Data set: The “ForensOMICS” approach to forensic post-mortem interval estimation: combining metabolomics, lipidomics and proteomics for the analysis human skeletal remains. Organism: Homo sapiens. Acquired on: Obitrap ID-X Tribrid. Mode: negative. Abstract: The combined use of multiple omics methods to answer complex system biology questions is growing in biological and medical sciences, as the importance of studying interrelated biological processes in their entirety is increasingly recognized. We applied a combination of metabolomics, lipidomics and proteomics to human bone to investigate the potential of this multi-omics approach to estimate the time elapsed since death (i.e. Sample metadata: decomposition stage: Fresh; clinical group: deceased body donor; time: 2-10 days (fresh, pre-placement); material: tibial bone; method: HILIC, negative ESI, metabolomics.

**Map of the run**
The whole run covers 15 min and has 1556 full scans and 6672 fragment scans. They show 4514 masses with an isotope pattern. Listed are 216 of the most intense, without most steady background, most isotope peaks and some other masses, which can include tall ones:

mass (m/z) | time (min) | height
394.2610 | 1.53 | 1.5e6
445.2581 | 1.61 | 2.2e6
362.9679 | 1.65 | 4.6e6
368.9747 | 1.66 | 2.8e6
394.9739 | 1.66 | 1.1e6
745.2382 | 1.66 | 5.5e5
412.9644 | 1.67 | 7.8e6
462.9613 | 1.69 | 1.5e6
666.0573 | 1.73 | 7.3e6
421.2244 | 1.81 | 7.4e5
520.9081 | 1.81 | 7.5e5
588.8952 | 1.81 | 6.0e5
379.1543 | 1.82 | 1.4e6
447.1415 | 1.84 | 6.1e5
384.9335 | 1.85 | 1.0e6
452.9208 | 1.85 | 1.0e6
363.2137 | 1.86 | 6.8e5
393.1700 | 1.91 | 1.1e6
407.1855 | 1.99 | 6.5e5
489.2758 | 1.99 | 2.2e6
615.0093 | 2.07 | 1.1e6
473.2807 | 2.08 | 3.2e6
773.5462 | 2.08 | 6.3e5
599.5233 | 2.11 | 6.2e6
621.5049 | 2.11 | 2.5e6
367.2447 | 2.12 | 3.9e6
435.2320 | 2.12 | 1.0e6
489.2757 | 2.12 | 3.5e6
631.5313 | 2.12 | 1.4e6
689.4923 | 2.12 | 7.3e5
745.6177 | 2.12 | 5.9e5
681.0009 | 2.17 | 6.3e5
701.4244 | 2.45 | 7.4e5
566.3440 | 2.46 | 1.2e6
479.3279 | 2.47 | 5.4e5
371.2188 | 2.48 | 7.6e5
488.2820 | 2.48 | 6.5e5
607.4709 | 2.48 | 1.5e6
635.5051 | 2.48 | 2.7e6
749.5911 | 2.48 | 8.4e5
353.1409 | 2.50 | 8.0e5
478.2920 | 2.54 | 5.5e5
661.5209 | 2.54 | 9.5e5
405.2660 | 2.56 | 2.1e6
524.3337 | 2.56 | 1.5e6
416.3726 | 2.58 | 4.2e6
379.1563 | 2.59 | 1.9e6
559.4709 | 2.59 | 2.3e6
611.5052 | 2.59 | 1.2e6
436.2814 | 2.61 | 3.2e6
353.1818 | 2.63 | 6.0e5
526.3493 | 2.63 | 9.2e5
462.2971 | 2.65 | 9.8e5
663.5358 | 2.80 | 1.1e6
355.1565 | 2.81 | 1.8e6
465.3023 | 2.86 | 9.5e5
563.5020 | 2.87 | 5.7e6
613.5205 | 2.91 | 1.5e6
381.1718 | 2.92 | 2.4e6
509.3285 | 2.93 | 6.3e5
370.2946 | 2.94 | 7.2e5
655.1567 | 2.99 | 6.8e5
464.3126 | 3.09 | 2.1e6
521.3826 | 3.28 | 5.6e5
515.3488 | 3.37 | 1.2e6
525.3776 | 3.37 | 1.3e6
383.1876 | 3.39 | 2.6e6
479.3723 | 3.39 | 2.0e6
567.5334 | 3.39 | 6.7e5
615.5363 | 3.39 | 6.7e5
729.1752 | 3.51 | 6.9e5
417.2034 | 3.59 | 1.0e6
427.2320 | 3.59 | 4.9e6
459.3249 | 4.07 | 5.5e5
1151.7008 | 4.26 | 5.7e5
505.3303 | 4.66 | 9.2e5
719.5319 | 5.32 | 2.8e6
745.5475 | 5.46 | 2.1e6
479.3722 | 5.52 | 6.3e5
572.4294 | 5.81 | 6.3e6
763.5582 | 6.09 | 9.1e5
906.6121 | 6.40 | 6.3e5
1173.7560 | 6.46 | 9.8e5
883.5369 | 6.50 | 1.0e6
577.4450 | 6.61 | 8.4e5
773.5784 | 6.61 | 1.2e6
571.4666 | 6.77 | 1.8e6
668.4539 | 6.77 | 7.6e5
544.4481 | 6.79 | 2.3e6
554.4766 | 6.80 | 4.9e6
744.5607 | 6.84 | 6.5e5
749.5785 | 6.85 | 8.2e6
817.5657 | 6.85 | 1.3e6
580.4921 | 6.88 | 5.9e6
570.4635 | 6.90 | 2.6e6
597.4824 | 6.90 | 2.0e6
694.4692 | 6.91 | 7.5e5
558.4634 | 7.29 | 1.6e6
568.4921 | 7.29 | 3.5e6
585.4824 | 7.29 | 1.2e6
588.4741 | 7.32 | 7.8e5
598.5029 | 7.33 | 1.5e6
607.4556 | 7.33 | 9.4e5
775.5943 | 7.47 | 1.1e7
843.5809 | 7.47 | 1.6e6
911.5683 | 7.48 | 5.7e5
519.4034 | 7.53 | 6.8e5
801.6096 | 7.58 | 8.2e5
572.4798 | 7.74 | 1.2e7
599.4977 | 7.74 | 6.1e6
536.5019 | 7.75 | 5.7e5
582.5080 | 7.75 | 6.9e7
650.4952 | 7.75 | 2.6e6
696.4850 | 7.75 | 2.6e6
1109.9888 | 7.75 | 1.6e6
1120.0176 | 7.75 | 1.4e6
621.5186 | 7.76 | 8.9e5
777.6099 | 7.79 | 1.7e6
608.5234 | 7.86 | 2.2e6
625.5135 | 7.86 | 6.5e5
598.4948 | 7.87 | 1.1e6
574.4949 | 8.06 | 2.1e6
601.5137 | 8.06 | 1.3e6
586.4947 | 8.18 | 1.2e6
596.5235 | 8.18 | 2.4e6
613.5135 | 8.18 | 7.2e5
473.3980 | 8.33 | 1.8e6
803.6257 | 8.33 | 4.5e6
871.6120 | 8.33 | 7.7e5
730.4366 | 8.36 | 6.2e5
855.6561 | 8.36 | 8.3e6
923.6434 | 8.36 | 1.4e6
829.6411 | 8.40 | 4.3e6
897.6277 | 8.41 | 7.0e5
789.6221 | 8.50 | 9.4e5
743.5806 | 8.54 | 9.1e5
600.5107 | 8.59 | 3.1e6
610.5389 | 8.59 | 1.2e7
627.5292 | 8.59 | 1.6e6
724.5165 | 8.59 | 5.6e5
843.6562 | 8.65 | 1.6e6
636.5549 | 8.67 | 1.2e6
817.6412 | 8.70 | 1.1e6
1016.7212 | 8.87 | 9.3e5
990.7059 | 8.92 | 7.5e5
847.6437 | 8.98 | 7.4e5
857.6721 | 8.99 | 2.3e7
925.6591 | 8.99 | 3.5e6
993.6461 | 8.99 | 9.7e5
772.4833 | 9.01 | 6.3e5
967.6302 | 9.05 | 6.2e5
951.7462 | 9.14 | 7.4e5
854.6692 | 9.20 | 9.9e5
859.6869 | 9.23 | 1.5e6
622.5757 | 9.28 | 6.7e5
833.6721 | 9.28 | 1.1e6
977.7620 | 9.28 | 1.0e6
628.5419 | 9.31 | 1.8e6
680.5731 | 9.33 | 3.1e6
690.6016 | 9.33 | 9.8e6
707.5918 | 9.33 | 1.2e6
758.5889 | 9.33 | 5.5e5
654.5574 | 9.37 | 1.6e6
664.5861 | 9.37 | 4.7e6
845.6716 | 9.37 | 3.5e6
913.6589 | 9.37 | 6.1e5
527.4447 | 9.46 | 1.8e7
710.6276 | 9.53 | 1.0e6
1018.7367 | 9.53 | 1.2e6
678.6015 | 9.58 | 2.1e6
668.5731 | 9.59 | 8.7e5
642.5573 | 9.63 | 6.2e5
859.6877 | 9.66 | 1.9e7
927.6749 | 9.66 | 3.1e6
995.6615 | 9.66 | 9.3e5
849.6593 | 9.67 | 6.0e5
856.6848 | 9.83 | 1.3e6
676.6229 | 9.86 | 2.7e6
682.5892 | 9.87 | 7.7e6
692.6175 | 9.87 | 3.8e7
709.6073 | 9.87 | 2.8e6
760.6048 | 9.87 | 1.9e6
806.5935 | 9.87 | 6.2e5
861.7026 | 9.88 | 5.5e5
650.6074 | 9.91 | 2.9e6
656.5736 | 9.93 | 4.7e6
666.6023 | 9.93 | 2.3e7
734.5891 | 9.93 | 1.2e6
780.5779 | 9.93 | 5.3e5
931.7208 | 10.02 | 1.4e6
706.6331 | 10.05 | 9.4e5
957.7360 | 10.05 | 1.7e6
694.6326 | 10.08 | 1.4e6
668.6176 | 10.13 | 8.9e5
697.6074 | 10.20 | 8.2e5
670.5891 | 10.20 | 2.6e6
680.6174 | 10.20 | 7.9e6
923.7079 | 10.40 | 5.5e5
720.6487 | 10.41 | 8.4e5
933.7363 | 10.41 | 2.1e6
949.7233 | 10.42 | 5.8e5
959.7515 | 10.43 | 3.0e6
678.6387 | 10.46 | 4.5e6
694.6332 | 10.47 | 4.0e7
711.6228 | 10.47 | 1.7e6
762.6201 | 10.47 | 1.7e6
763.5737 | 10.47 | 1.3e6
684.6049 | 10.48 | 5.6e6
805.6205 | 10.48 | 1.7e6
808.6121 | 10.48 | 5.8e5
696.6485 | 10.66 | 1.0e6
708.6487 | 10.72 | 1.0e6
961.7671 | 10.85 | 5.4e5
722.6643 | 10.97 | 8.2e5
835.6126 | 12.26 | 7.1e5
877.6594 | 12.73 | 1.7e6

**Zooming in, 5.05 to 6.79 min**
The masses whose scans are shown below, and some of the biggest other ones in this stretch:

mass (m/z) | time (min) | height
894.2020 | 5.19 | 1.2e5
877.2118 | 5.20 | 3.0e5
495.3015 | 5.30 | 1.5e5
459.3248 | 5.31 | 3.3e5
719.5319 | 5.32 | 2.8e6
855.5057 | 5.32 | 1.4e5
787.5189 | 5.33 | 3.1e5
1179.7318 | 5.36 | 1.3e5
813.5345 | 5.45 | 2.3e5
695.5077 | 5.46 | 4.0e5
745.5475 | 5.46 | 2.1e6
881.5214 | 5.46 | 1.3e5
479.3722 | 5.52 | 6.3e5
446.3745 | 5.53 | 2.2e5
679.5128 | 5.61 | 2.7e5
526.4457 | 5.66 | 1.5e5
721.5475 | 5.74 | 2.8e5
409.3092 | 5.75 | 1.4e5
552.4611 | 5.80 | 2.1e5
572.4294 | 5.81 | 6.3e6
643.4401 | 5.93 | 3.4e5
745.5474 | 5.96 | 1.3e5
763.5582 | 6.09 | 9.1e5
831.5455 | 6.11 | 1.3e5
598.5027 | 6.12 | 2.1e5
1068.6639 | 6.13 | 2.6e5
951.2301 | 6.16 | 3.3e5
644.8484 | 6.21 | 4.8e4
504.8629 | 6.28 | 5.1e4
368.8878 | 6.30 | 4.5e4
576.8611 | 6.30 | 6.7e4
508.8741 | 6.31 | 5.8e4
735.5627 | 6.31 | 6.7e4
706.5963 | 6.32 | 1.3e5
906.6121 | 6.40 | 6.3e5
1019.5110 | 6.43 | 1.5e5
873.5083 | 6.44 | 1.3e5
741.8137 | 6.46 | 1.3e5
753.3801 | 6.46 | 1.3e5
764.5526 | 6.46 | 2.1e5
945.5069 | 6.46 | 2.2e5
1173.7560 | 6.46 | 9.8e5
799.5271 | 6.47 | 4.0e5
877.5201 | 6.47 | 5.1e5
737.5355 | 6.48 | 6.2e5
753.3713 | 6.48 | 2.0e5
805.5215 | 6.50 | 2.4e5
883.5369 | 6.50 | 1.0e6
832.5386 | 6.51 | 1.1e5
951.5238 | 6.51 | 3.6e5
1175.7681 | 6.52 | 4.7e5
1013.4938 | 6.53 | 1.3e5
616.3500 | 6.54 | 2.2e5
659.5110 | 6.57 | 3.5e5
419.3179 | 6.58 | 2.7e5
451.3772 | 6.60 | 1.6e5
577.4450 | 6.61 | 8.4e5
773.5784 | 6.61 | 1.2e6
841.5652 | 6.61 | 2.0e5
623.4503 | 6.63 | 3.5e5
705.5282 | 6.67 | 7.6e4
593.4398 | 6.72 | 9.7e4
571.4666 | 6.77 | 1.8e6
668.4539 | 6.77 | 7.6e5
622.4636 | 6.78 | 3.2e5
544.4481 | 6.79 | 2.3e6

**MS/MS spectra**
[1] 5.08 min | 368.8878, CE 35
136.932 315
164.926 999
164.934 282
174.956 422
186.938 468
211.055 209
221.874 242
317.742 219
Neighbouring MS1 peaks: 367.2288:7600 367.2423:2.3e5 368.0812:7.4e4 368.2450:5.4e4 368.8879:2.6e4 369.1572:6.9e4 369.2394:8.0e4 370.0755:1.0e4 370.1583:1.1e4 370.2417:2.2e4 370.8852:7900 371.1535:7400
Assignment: Likely inorganic or metal-containing ion. (p = 0.80) The spectrum may be mixed.

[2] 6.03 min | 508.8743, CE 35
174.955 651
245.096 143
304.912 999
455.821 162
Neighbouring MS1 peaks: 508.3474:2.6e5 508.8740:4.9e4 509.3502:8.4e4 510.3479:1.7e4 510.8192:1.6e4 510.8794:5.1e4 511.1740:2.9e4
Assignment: Likely inorganic or metal-containing ion. (p = 0.65) The spectrum may be mixed.

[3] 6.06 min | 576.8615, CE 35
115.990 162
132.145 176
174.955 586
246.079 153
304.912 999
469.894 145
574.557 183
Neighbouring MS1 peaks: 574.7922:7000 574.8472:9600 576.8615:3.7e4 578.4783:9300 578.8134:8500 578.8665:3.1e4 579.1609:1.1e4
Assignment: Likely inorganic or metal-containing ion. (p = 0.65)

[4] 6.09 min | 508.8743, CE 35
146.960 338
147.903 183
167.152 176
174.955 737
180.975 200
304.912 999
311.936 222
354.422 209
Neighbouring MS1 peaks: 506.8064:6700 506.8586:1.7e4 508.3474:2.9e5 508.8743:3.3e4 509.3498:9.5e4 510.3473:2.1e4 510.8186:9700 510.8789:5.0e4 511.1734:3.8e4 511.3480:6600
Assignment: Likely inorganic or metal-containing ion. (p = 0.80) The spectrum may be mixed.

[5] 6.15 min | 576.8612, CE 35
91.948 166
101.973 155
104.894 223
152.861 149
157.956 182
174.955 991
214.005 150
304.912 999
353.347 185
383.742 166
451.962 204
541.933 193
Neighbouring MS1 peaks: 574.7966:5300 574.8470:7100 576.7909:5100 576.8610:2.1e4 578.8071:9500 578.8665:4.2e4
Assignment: Likely inorganic or metal-containing ion. (p = 0.65)

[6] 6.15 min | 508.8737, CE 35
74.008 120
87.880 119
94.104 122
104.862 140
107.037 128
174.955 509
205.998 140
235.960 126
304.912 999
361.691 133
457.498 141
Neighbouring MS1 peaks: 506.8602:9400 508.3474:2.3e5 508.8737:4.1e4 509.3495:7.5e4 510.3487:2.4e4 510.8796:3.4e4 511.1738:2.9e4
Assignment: Likely inorganic or metal-containing ion. (p = 0.65) The spectrum may be mixed.

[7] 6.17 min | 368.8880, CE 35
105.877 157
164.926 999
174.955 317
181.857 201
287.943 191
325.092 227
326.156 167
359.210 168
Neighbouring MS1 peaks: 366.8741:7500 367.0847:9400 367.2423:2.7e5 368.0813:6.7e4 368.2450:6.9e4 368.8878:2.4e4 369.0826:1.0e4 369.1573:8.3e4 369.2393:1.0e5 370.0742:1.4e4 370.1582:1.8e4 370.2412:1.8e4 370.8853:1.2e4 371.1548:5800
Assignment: Likely inorganic or metal-containing ion. (p = 0.65) The spectrum may be mixed.

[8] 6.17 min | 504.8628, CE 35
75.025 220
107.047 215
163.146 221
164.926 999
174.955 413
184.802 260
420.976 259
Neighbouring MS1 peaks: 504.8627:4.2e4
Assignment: Likely inorganic or metal-containing ion. (p = 0.65)

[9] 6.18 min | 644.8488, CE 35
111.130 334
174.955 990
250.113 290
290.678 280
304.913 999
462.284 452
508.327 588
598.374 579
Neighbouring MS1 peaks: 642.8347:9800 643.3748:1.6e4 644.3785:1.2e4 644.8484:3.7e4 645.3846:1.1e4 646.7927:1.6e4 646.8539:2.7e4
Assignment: Likely inorganic or metal-containing ion. This scan alone may not settle the call. (p = 0.78)

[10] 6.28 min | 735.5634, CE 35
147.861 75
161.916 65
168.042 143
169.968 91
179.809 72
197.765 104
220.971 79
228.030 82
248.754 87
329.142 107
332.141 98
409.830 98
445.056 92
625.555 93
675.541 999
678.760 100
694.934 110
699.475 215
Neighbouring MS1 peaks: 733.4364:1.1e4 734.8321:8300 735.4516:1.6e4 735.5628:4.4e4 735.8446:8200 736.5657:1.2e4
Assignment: Level 3: SM 33:0;O2 | C38H79N2O6P | [M+HCOO]-. Only the total of carbons and double bonds is known.
Peaks:
168.042 C4H11NO4P-
675.541 C37H76N2O6P-

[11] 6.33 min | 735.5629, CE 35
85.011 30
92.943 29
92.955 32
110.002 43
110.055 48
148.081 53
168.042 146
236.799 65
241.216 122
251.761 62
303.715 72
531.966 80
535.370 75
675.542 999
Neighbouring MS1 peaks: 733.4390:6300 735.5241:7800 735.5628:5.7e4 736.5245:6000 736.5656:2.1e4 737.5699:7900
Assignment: [M+HCOO]- of SM 33:0;O2, C38H79N2O6P (rule-based lipid annotation).
Peaks:
168.042 C4H11NO4P-
241.216 C15H29O2-
535.370 C28H56O7P-
675.542 C37H76N2O6P-

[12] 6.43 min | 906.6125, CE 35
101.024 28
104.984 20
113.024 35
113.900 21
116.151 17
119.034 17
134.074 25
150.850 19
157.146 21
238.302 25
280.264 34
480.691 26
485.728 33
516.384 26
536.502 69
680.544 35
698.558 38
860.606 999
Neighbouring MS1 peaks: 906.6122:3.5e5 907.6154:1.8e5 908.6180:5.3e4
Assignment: Composition C47H88NO15-; not identified further. (p = 0.99). Likely class: Sphingolipids.
Peaks:
536.502 C34H66NO3-
860.606 C46H86NO13-

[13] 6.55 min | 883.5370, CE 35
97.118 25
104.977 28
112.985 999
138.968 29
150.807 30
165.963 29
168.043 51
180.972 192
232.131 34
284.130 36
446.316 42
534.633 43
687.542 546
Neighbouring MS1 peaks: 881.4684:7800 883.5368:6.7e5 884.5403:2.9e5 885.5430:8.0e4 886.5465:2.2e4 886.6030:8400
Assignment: Best ion formula, uncertain: C47H80O13P-. This scan alone may not settle the call. Much of the strong signal is not assigned to this ion.

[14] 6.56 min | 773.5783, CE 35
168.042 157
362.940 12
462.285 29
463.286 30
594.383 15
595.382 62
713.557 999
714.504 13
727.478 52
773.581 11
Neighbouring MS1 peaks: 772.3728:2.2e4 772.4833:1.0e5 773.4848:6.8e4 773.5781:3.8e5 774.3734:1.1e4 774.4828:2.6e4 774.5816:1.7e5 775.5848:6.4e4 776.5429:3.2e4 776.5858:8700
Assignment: [M+HCOO]- of SM 36:2;O2, C41H81N2O6P (rule-based lipid annotation).
Peaks:
168.042 C4H11NO4P-
713.557 C40H78N2O6P-
773.581 C42H82N2O8P- (precursor)

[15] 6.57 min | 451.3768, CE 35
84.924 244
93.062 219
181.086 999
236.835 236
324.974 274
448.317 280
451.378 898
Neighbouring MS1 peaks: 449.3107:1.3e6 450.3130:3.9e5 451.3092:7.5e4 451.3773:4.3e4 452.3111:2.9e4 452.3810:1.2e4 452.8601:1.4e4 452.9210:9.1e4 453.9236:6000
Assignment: Best ion formula, uncertain: C28H51O4-. This scan alone may not settle the call. The spectrum may be mixed.

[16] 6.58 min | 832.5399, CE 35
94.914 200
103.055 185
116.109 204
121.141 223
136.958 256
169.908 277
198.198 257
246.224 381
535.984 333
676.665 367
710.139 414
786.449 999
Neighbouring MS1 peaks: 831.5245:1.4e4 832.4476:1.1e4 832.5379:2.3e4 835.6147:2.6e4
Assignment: No annotation.

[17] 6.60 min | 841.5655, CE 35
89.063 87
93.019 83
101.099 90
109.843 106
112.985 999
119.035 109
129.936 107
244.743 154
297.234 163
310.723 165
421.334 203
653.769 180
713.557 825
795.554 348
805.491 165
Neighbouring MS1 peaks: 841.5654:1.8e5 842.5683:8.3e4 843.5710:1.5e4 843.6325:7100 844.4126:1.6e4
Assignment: Elutes with scan 14, and the two masses fit one molecule, C41H81N2O6P, as [M+HCOO]- there and [M+HCOO+HCOONa]- here. The ion is then C43H83N2NaO10P-.
Peaks:
93.019 C2H5O4-
112.985 C2H2NaO4-

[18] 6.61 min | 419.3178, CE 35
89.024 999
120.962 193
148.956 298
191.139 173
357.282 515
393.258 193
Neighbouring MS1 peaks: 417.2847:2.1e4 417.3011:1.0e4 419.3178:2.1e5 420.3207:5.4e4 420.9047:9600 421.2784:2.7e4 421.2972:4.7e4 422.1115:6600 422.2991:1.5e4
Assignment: Ranked ion formulas (unconfirmed): C26H43O4- 0.52. If right, neutral C26H44O4, [M-H]-. Assuming C26H43O4-: fragment formulas: 357.282 C24H37O2-, 89.024 C3H5O3-.

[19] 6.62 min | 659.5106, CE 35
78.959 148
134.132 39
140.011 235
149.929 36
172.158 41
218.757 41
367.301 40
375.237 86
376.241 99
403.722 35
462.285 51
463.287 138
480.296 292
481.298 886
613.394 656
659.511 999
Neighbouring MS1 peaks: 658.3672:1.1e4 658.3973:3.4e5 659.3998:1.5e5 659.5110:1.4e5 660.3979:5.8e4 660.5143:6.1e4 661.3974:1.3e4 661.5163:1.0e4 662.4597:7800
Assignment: Best ion formula, uncertain: C36H72N2O6P-. Much of the strong signal is not assigned to this ion. The spectrum may be mixed.

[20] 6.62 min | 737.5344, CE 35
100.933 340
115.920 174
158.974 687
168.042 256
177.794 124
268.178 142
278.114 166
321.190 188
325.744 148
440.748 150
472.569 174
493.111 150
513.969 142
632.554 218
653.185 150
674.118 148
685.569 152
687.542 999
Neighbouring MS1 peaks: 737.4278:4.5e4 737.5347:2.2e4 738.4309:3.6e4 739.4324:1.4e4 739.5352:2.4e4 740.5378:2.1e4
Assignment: Best ion formula, uncertain: C39H72F3N2O7-. This ion alone may not settle the call. Much of the strong signal is not assigned to this ion. The spectrum may be mixed.

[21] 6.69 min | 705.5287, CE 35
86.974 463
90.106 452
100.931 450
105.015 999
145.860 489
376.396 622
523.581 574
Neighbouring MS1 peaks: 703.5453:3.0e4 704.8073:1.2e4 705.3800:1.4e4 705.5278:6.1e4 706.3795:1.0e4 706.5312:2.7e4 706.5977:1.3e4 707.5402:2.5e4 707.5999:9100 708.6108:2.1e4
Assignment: Best ion formula, uncertain: C42H73O8-. This scan alone may not settle the call. Much of the strong signal is not assigned to this ion.

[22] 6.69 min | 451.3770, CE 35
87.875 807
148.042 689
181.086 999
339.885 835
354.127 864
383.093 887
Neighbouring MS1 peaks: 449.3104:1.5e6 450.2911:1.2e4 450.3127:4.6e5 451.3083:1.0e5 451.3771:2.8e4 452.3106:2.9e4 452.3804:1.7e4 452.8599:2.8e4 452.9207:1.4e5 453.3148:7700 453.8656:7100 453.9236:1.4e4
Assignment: Best ion formula, uncertain: C28H51O4-. This scan alone may not settle the call. Much of the strong signal is not assigned to this ion. The spectrum may be mixed.

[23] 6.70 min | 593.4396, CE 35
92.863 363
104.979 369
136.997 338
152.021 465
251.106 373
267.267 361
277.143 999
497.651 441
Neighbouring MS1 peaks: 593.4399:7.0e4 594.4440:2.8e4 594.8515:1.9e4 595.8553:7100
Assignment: Best ion formula, uncertain: C35H61O7-. This scan alone may not settle the call. Much of the strong signal is not assigned to this ion.

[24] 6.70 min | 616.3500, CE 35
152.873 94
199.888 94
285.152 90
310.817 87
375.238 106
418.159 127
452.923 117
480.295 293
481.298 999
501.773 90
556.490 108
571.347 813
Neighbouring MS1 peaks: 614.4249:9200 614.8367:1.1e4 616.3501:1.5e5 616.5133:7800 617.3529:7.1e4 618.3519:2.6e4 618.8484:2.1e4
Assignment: Ranked ion formulas (unconfirmed): C34H50NO9- 0.16.

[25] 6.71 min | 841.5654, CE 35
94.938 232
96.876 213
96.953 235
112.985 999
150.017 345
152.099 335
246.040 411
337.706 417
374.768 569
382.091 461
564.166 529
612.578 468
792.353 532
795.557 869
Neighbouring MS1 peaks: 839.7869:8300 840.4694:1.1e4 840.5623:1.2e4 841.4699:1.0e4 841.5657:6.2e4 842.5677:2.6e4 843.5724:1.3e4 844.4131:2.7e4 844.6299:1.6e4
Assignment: Comes out with scan 14, and the two masses fit one molecule, C41H81N2O6P, as [M+HCOO]- there and [M+HCOO+HCOONa]- here. So this ion is probably C43H83N2NaO10P-.

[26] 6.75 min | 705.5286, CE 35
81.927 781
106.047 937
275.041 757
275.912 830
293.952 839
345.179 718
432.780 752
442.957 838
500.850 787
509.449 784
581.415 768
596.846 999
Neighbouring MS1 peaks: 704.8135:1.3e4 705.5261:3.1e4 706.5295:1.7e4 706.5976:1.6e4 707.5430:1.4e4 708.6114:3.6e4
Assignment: Best ion formula, uncertain: C42H73O8-. This scan alone may not settle the call. Much of the strong signal is not assigned to this ion.

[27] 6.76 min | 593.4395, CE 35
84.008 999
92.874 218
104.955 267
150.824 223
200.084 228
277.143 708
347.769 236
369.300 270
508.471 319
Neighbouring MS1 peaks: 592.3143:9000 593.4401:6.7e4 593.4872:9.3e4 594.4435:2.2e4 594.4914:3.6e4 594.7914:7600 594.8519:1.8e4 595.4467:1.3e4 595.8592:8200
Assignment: Best ion formula, uncertain: C35H61O7-. This scan alone may not settle the call. Much of the strong signal is not assigned to this ion. The spectrum may be mixed.

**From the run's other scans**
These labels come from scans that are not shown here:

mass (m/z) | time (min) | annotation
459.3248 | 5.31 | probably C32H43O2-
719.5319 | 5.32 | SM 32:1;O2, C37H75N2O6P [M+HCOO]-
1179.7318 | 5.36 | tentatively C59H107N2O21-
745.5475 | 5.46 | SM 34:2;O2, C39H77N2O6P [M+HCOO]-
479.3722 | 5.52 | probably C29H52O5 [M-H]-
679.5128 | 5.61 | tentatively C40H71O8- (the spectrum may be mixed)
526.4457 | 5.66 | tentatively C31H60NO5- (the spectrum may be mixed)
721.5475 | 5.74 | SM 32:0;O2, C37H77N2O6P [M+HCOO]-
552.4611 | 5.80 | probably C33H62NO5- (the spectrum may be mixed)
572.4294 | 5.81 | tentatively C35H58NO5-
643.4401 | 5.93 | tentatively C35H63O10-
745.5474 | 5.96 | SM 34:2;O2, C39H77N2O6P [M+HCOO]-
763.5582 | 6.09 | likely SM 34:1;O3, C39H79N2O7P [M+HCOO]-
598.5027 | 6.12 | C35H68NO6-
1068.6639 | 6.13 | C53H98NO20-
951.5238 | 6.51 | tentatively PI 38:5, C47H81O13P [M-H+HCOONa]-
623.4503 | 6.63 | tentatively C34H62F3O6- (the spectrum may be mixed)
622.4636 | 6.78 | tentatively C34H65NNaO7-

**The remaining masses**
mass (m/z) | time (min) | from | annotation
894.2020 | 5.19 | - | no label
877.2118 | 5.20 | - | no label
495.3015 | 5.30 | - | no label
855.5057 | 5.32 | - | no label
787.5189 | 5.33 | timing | probably [M+HCOO+HCOONa]- of the molecule that gives 719.5319 (SM 32:1;O2)
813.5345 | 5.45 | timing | probably [M+HCOO+HCOONa]- of the molecule that gives 745.5475 (SM 34:2;O2)
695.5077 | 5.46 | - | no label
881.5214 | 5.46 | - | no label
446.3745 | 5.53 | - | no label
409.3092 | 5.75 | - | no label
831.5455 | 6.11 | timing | probably [M+HCOO+HCOONa]- of the molecule that gives 763.5582 (likely SM 34:1;O3)
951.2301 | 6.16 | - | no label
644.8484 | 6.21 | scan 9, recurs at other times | probably an inorganic or metal-containing ion (perhaps background, or a peak's tail)
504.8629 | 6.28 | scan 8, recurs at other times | probably an inorganic or metal-containing ion (perhaps background, or a peak's tail)
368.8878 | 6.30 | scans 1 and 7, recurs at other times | probably an inorganic or metal-containing ion (perhaps background, or a peak's tail)
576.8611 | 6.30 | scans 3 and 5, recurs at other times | probably an inorganic or metal-containing ion (perhaps background, or a peak's tail)
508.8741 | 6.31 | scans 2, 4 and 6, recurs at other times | probably an inorganic or metal-containing ion (perhaps background, or a peak's tail)
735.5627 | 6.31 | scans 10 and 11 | SM 33:0;O2, C38H79N2O6P [M+HCOO]-
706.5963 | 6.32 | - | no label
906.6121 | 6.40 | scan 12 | C47H88NO15-
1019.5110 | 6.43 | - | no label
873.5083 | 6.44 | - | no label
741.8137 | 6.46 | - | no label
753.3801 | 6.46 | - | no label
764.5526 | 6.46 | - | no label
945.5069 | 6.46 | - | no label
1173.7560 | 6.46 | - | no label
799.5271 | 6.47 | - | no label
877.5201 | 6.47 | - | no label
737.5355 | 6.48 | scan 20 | tentatively C39H72F3N2O7- (the spectrum may be mixed)
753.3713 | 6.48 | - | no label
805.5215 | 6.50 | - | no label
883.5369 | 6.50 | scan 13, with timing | probably [M-H]- of the molecule that gives 951.5238 (tentatively PI 38:5)
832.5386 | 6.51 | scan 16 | no label
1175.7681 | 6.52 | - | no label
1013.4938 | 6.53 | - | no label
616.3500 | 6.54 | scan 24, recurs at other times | no label (perhaps background, or a peak's tail)
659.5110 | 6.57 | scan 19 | tentatively C36H72N2O6P- (the spectrum may be mixed)
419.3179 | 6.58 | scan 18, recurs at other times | no label (perhaps background, or a peak's tail)
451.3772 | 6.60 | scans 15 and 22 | tentatively C28H51O4- (the spectrum may be mixed)
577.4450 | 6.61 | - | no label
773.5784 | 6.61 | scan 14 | SM 36:2;O2, C41H81N2O6P [M+HCOO]-
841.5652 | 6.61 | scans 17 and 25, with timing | probably [M+HCOO+HCOONa]- of the molecule that gives 773.5784 (SM 36:2;O2)
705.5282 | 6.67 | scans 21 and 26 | tentatively C42H73O8- (the spectrum may be mixed)
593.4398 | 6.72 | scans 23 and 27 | tentatively C35H61O7- (the spectrum may be mixed)
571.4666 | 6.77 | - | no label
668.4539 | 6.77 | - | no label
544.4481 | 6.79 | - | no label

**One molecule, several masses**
- At 5.32 min, 2 masses probably come from one molecule, SM 32:1;O2 (C37H75N2O6P): 719.5319 [M+HCOO]- and 787.5189 [M+HCOO+HCOONa]-.
- At 5.46 min, 2 masses probably come from one molecule, SM 34:2;O2 (C39H77N2O6P): 745.5475 [M+HCOO]- and 813.5345 [M+HCOO+HCOONa]-.
- At 6.09 min, 2 masses probably come from one molecule, likely SM 34:1;O3 (C39H79N2O7P): 763.5582 [M+HCOO]- and 831.5455 [M+HCOO+HCOONa]-.
- At 6.51 min, 2 masses probably come from one molecule, tentatively PI 38:5 (C47H81O13P): 951.5238 [M-H+HCOONa]- and 883.5369 [M-H]-.
- At 6.61 min, 2 masses probably come from one molecule, SM 36:2;O2 (C41H81N2O6P): 773.5784 [M+HCOO]- and 841.5652 [M+HCOO+HCOONa]-.